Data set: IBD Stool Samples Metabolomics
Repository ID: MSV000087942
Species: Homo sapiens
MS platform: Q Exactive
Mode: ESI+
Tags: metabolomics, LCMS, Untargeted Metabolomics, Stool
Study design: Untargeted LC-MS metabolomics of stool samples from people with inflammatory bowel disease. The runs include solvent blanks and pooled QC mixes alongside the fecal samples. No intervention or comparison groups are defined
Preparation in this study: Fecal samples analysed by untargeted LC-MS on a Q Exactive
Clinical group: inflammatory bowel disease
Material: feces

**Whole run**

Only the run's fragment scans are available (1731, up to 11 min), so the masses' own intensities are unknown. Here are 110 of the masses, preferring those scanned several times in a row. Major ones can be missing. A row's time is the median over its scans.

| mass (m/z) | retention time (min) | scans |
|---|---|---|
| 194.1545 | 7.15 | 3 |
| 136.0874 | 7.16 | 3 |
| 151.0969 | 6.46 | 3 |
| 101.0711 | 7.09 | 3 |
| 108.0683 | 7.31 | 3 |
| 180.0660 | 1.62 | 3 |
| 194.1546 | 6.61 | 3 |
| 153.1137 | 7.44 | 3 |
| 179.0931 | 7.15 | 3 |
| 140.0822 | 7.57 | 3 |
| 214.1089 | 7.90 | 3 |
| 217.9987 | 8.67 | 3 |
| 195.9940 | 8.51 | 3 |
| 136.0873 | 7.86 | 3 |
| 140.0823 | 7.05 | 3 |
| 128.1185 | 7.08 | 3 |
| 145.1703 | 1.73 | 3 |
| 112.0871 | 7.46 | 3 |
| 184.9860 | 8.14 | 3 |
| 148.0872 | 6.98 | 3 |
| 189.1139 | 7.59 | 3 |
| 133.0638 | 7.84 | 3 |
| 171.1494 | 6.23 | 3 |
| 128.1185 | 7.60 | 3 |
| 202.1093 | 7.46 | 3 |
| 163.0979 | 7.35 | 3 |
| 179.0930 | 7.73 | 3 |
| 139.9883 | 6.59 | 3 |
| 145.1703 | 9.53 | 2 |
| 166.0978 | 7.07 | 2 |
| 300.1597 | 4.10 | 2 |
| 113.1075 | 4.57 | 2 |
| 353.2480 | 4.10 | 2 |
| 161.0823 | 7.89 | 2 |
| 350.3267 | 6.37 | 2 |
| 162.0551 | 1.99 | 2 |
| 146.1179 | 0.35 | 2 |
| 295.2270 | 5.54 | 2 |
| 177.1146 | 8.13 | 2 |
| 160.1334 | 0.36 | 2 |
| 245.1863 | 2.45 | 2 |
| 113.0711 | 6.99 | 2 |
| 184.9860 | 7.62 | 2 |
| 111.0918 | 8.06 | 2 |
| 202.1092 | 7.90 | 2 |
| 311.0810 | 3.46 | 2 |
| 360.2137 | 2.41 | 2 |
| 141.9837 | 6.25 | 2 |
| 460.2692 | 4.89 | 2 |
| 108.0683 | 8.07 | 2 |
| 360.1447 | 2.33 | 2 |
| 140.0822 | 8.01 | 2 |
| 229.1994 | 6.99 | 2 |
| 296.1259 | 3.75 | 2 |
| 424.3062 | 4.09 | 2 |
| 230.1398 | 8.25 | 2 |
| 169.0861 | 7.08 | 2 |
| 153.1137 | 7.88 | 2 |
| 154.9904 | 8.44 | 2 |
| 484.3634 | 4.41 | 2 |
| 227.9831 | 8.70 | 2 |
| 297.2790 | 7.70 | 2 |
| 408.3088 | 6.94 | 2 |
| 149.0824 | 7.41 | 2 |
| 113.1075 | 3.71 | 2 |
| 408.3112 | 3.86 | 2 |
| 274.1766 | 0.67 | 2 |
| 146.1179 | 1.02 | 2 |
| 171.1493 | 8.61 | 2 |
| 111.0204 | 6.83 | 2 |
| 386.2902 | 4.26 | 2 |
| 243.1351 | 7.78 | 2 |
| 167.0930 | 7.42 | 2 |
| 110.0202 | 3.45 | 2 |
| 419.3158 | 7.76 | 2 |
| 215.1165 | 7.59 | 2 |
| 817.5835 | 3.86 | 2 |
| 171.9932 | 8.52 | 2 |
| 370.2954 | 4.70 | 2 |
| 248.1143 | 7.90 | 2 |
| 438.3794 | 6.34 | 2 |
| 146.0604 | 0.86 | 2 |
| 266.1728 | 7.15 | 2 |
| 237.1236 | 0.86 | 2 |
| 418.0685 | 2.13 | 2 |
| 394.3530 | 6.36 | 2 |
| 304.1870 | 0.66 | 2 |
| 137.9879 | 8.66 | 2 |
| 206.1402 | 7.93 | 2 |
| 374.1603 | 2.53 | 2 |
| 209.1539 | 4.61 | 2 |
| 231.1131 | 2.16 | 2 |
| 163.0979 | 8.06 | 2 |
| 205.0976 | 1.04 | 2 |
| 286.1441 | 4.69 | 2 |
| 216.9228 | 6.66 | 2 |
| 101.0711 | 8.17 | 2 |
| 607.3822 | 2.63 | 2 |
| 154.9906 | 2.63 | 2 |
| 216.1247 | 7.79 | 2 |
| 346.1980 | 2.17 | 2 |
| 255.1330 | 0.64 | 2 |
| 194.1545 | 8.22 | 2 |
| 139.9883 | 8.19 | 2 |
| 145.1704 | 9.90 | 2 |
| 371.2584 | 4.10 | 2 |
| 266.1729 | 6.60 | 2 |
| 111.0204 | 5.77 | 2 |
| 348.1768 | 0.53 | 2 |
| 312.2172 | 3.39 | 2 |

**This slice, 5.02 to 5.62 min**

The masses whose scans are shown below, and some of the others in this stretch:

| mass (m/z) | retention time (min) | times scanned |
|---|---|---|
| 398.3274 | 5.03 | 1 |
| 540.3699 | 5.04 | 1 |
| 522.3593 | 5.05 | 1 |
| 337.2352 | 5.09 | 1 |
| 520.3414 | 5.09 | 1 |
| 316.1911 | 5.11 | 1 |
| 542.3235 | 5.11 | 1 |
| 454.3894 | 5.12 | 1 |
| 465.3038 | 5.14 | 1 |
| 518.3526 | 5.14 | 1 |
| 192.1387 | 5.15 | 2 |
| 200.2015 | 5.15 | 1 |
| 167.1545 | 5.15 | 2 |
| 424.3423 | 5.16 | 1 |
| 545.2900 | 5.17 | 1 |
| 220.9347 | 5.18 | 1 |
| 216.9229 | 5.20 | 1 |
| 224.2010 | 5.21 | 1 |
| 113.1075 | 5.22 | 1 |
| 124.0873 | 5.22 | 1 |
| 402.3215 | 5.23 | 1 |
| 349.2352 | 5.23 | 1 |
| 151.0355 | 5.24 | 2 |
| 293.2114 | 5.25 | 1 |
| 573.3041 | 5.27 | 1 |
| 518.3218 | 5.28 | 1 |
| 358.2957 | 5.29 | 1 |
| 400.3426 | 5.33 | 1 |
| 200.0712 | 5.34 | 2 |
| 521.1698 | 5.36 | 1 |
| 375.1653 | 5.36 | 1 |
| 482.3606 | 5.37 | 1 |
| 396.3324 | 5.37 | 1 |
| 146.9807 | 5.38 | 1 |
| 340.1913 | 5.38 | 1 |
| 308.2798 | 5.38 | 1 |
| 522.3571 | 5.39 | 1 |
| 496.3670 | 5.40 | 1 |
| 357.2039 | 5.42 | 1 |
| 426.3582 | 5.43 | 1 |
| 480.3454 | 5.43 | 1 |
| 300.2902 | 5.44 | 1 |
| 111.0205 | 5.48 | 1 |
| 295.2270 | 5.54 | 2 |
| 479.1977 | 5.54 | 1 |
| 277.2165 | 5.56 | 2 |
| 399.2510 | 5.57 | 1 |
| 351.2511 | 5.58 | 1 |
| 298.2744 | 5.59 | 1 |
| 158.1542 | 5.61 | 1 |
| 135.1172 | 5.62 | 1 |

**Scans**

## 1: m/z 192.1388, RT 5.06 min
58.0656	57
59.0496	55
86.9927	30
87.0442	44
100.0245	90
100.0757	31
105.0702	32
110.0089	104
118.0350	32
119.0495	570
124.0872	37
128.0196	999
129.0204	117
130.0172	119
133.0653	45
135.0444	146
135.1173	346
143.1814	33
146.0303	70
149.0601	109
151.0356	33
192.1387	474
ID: Fragment formulas: 135.1173 C10H15+, 119.0495 C8H7O+, 58.0656 C3H8N+. Ion formula probably C12H18NO+. Some main peaks are unassigned, so the spectrum may be mixed.

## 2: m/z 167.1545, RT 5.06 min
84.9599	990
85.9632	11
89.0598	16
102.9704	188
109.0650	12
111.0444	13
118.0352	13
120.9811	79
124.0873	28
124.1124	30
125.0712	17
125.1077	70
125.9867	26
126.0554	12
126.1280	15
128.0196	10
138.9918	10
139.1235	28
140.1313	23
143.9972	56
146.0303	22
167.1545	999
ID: Ion formula probably C10H19N2+. This spectrum alone may not be enough to confirm it. Some main peaks are unassigned, so the spectrum may be mixed.

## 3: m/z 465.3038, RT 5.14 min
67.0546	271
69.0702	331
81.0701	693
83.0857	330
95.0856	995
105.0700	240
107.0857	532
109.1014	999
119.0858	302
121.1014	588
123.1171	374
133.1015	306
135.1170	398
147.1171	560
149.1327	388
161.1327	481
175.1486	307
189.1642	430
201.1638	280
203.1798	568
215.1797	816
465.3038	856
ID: Fragments: 109.1014 C8H13+, 95.0856 C7H11+. Ion C27H45O4S+, likely [M+H-2H2O]+ of C27H48O6S; structure open. Class: Steroids and steroid derivatives.
Candidates, with the chance of each: CC(CCCC(C)C1CCC2C3C(O)CC4CC(O)CCC4(C)C3CCC12C)COS(=O)(=O)O as [M+H-2H2O]+ (in silico) (0.10) | CC(C)=CCCC(C)C1CCC2C3CC=C4CC(OS(=O)(=O)O)CCC4(C)C3CCC12C as [M+H]+ (0.07) | CC(C)C(CCC(C)C1CCC2C3C(O)CC4CC(O)CCC4(C)C3CCC12C)OS(=O)(=O)O as [M+H-2H2O]+ (0.05) | not listed (0.78)

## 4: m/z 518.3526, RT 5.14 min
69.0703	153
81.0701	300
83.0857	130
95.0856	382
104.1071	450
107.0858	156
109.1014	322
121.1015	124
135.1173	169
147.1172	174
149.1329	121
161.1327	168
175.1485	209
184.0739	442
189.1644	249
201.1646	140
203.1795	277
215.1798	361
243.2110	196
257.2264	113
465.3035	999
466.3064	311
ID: Comes out with scan 3, and the two masses fit one molecule, C27H48O6S, as [M+H-2H2O]+ there and [M+NH4]+ here. Without that clue: By mass alone: 147.1172 C11H15+, 109.1014 C8H13+, 104.1071 C5H14NO+, 95.0856 C7H11+, 81.0701 C6H9+. Possible markers: 104.1071 (choline). Formula candidates: C27H52NO6S+ 0.08.

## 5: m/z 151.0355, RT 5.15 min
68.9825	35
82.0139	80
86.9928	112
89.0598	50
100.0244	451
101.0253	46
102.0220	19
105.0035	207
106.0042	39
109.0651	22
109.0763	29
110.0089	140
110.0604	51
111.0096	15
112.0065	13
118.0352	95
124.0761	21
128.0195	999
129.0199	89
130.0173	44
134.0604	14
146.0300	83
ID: Reads as magnesium adduct ion (MgC5H7N2O2+).

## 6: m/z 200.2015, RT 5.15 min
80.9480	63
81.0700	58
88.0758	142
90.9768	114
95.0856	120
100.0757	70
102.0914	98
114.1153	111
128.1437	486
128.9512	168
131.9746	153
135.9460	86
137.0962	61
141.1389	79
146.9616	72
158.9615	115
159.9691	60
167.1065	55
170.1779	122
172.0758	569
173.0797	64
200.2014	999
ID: Ion formula probably C12H26NO+.

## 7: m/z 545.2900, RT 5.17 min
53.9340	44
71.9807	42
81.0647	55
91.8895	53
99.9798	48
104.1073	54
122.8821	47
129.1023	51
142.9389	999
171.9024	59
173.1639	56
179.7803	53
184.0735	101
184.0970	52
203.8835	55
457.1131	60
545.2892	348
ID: Ion formula probably C34H41O6+. This ion alone may not settle the call. Some main peaks are unassigned, so the spectrum may be mixed.

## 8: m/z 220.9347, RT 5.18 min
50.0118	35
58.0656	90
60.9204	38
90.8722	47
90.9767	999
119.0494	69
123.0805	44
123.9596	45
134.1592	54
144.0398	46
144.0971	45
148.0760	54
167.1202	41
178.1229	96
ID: Likely inorganic or metal-containing ion. This scan alone may not settle the call.

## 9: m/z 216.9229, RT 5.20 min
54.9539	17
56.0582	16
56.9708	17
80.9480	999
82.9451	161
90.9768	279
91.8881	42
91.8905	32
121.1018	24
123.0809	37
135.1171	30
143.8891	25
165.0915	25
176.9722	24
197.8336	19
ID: Reads as salt cluster ion (C2O2ClF3Na3+).

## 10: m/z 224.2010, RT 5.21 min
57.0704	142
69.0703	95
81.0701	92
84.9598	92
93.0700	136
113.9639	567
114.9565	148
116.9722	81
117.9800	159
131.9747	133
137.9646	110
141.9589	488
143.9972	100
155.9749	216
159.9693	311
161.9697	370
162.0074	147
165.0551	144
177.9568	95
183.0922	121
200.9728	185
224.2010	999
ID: The ion is C14H26NO+. Some main peaks are unassigned, so the spectrum may be mixed.

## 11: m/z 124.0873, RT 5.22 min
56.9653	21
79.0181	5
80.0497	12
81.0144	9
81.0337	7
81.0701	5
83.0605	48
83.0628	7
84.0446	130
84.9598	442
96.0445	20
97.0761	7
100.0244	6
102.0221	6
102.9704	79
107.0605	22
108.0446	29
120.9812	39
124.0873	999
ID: Ion formula probably C6H10N3+. This spectrum alone may not be enough to confirm it.

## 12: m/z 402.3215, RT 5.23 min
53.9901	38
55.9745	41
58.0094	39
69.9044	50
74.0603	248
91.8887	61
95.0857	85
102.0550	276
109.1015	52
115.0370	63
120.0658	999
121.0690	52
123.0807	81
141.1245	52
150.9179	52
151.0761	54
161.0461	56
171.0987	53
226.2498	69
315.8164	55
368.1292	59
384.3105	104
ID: Ion C22H44NO5+, likely [M+H]+ of C22H43NO5; structure open. Class: Carboxylic acids and derivatives.
Candidates for C22H43NO5 [M+H]+, with the chance of each: CCCCCCC(O)CCCCCCCCCCC(=O)NC(C(=O)O)C(C)O (in silico) (0.17) | CCCCCCC(O)CCCCCCCCCCC(=O)NC(CCO)C(=O)O (in silico) (0.03) | not listed (0.80)

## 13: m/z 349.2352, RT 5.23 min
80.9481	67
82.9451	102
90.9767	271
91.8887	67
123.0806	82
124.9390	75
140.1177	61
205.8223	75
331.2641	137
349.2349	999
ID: The ion is C19H34NaO4+. This ion alone may not settle the call.

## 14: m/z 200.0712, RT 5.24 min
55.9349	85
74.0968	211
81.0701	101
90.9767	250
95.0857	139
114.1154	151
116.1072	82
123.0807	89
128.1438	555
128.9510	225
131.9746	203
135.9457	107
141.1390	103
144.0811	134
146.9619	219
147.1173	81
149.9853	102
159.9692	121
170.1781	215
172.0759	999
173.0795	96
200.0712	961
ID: Losses from the precursor: CO to 172.0759. Ion formula probably C12H10NO2+. This spectrum alone may not be enough to confirm it. Some main peaks are unassigned, so the spectrum may be mixed.

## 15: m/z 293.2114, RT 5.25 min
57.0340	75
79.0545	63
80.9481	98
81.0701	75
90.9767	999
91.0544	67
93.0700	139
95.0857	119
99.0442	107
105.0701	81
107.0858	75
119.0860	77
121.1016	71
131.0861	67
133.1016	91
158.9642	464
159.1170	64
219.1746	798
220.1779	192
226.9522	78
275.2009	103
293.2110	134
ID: Losses from the precursor: H2O to 275.2009. Peaks explained: 219.1746 C15H23O+, 95.0857 C7H11+, 93.0700 C7H9+. The ion is C18H29O3+. Some main peaks are unassigned, so the spectrum may be mixed.

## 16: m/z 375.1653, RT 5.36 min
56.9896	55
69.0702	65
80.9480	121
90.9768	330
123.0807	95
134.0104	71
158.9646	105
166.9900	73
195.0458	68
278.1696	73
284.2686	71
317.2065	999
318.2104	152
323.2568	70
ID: By mass alone: 123.0807 C8H11O+, 69.0702 C5H9+.

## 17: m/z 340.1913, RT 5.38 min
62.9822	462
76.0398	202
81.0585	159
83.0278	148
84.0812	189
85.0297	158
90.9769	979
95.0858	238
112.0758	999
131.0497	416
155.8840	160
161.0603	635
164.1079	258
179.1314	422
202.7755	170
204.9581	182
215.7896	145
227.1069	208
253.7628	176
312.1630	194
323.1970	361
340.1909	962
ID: The ion is C21H26NO3+. Class: Benzodioxoles. This scan alone may not settle the call.

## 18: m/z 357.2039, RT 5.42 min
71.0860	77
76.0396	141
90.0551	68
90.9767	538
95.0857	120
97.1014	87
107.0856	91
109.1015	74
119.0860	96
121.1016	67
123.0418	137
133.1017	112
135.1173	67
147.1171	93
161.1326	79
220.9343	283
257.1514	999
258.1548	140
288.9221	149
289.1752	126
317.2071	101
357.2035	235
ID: Fragment formulas: 257.1514 C15H22NaO2+, 147.1171 C11H15+, 133.1017 C10H13+, 123.0418 C5H8NaO2+, 119.0860 C9H11+, 95.0857 C7H11+. Ion C20H30NaO4+, likely [M+Na]+ of C20H30O4; structure open.

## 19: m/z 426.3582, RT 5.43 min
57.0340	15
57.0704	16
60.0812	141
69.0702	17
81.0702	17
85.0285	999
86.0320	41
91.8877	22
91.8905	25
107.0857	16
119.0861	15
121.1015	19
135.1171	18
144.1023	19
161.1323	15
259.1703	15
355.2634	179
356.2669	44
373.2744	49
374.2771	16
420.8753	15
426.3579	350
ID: Fragment formulas: 85.0285 C4H5O2+, 60.0812 C3H10N+. acylcarnitine; CAR 18:1; C25H47NO4; [M+H]+. The chain is known only by its carbons and double bonds.

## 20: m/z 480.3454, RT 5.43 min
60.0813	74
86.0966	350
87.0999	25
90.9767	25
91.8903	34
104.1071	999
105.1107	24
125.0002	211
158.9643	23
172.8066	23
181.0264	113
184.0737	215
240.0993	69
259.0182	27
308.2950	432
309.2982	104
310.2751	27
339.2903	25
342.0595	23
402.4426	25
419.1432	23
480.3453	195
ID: Fragments: 308.2950 C20H38NO+, 184.0737 C5H15NO4P+, 104.1071 C5H14NO+, 86.0966 C5H12N+. Ion C24H51NO6P+, likely [M+H]+ of C24H50NO6P; structure open. Class: Glycerophospholipids.

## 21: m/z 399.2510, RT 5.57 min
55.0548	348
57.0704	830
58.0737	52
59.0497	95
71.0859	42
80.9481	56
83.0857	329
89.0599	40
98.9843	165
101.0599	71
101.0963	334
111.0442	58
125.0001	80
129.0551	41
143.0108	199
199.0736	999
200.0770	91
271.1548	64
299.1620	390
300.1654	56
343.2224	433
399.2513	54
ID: Assigned ions: 199.0736 C6H16O5P+, 57.0704 C4H9+. C18H39O7P, seen as [M+H]+; assigned to Tri(butoxyethyl)phosphate, CCCCOCCOP(=O)(OCCOCCCC)OCCOCCCC. Class: Organic phosphoric acids and derivatives.
Candidates for C18H39O7P [M+H]+, with the chance of each: Tri(butoxyethyl)phosphate, CCCCOCCOP(=O)(OCCOCCCC)OCCOCCCC (0.94) | not listed (0.06)

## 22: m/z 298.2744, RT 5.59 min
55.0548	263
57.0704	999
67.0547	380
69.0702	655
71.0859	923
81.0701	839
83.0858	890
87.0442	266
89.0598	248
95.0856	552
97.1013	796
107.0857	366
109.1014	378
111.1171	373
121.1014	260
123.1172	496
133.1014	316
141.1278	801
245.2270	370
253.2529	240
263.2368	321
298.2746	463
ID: Assigned product ions: 83.0858 C6H11+, 81.0701 C6H9+, 71.0859 C5H11+, 57.0704 C4H9+. The ion is C18H36NO2+. Class: Fatty Acyls.

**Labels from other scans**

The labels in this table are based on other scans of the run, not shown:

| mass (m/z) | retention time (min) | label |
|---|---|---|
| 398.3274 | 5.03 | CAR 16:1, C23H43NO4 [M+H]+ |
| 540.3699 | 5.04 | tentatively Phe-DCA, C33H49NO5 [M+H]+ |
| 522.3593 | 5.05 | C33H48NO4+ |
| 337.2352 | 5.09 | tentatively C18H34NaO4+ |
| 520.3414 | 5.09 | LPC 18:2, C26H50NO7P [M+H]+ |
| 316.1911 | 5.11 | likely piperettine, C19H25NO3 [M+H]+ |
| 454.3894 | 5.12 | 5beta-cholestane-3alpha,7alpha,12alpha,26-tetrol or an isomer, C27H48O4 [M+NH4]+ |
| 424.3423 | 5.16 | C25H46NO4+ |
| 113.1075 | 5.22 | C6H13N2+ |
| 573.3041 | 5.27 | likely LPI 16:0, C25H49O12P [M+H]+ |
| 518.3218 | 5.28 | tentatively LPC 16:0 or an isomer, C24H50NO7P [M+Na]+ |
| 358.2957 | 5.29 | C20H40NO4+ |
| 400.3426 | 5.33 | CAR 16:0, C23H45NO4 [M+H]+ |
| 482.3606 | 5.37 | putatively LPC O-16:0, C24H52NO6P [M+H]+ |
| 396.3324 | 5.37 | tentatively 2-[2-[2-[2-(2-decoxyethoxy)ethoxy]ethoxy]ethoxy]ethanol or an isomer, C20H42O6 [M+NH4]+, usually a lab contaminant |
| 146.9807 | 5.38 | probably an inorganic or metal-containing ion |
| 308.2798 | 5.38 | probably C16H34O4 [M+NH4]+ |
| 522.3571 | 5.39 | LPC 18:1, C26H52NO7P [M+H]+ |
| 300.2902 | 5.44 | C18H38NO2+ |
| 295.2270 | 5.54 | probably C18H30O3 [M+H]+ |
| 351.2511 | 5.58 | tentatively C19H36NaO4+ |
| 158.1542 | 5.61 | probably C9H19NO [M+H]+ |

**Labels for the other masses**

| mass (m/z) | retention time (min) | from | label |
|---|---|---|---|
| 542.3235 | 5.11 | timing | probably [M+Na]+ of the molecule that gives 520.3414 (LPC 18:2) |
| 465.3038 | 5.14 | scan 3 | probably C27H48O6S [M+H-2H2O]+ |
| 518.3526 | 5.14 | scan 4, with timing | probably [M+NH4]+ of the molecule that gives 465.3038 (C27H48O6S) |
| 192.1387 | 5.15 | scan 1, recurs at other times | tentatively C12H18NO+ (the spectrum may be mixed) (perhaps background, or a peak's tail) |
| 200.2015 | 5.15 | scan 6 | tentatively C12H26NO+ |
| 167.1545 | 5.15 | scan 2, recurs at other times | tentatively C10H19N2+ (the spectrum may be mixed) (perhaps background, or a peak's tail) |
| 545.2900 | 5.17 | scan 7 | tentatively C34H41O6+ (the spectrum may be mixed) |
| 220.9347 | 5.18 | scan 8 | probably an inorganic or metal-containing ion |
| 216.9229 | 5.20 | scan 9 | probably a salt cluster ion |
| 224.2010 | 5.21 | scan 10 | probably C14H26NO+ (the spectrum may be mixed) |
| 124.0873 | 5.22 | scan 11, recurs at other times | tentatively C6H10N3+ (perhaps background, or a peak's tail) |
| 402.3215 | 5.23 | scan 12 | probably C22H43NO5 [M+H]+ |
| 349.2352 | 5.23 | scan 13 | probably C19H34NaO4+ |
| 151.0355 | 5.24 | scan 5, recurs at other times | probably a magnesium adduct ion (perhaps background, or a peak's tail) |
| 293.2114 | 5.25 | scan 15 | probably C18H29O3+ (the spectrum may be mixed) |
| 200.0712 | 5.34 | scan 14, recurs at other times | tentatively C12H10NO2+ (the spectrum may be mixed) (perhaps background, or a peak's tail) |
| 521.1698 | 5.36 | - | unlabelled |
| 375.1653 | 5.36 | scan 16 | unlabelled |
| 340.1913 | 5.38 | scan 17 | probably C21H26NO3+ |
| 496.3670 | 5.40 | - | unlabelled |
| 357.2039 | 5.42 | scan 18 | probably C20H30O4 [M+Na]+ |
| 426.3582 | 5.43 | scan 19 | CAR 18:1, C25H47NO4 [M+H]+ |
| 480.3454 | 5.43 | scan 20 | probably C24H50NO6P [M+H]+ |
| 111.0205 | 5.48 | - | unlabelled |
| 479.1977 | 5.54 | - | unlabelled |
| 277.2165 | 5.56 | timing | probably [M+H-H2O]+ of the molecule that gives 295.2270 (C18H30O3) |
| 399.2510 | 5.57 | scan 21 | Tri(butoxyethyl)phosphate, C18H39O7P [M+H]+, usually a lab contaminant |
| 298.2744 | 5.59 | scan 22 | C18H36NO2+ |
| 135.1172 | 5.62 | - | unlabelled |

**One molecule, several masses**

- At 5.09 min, 2 masses probably come from one molecule, LPC 18:2 (C26H50NO7P): 520.3414 [M+H]+ and 542.3235 [M+Na]+.
- At 5.14 min, 2 masses probably come from one molecule, C27H48O6S: 465.3038 [M+H-2H2O]+ and 518.3526 [M+NH4]+.
- At 5.54 min, 2 masses probably come from one molecule, C18H30O3: 295.2270 [M+H]+ and 277.2165 [M+H-H2O]+.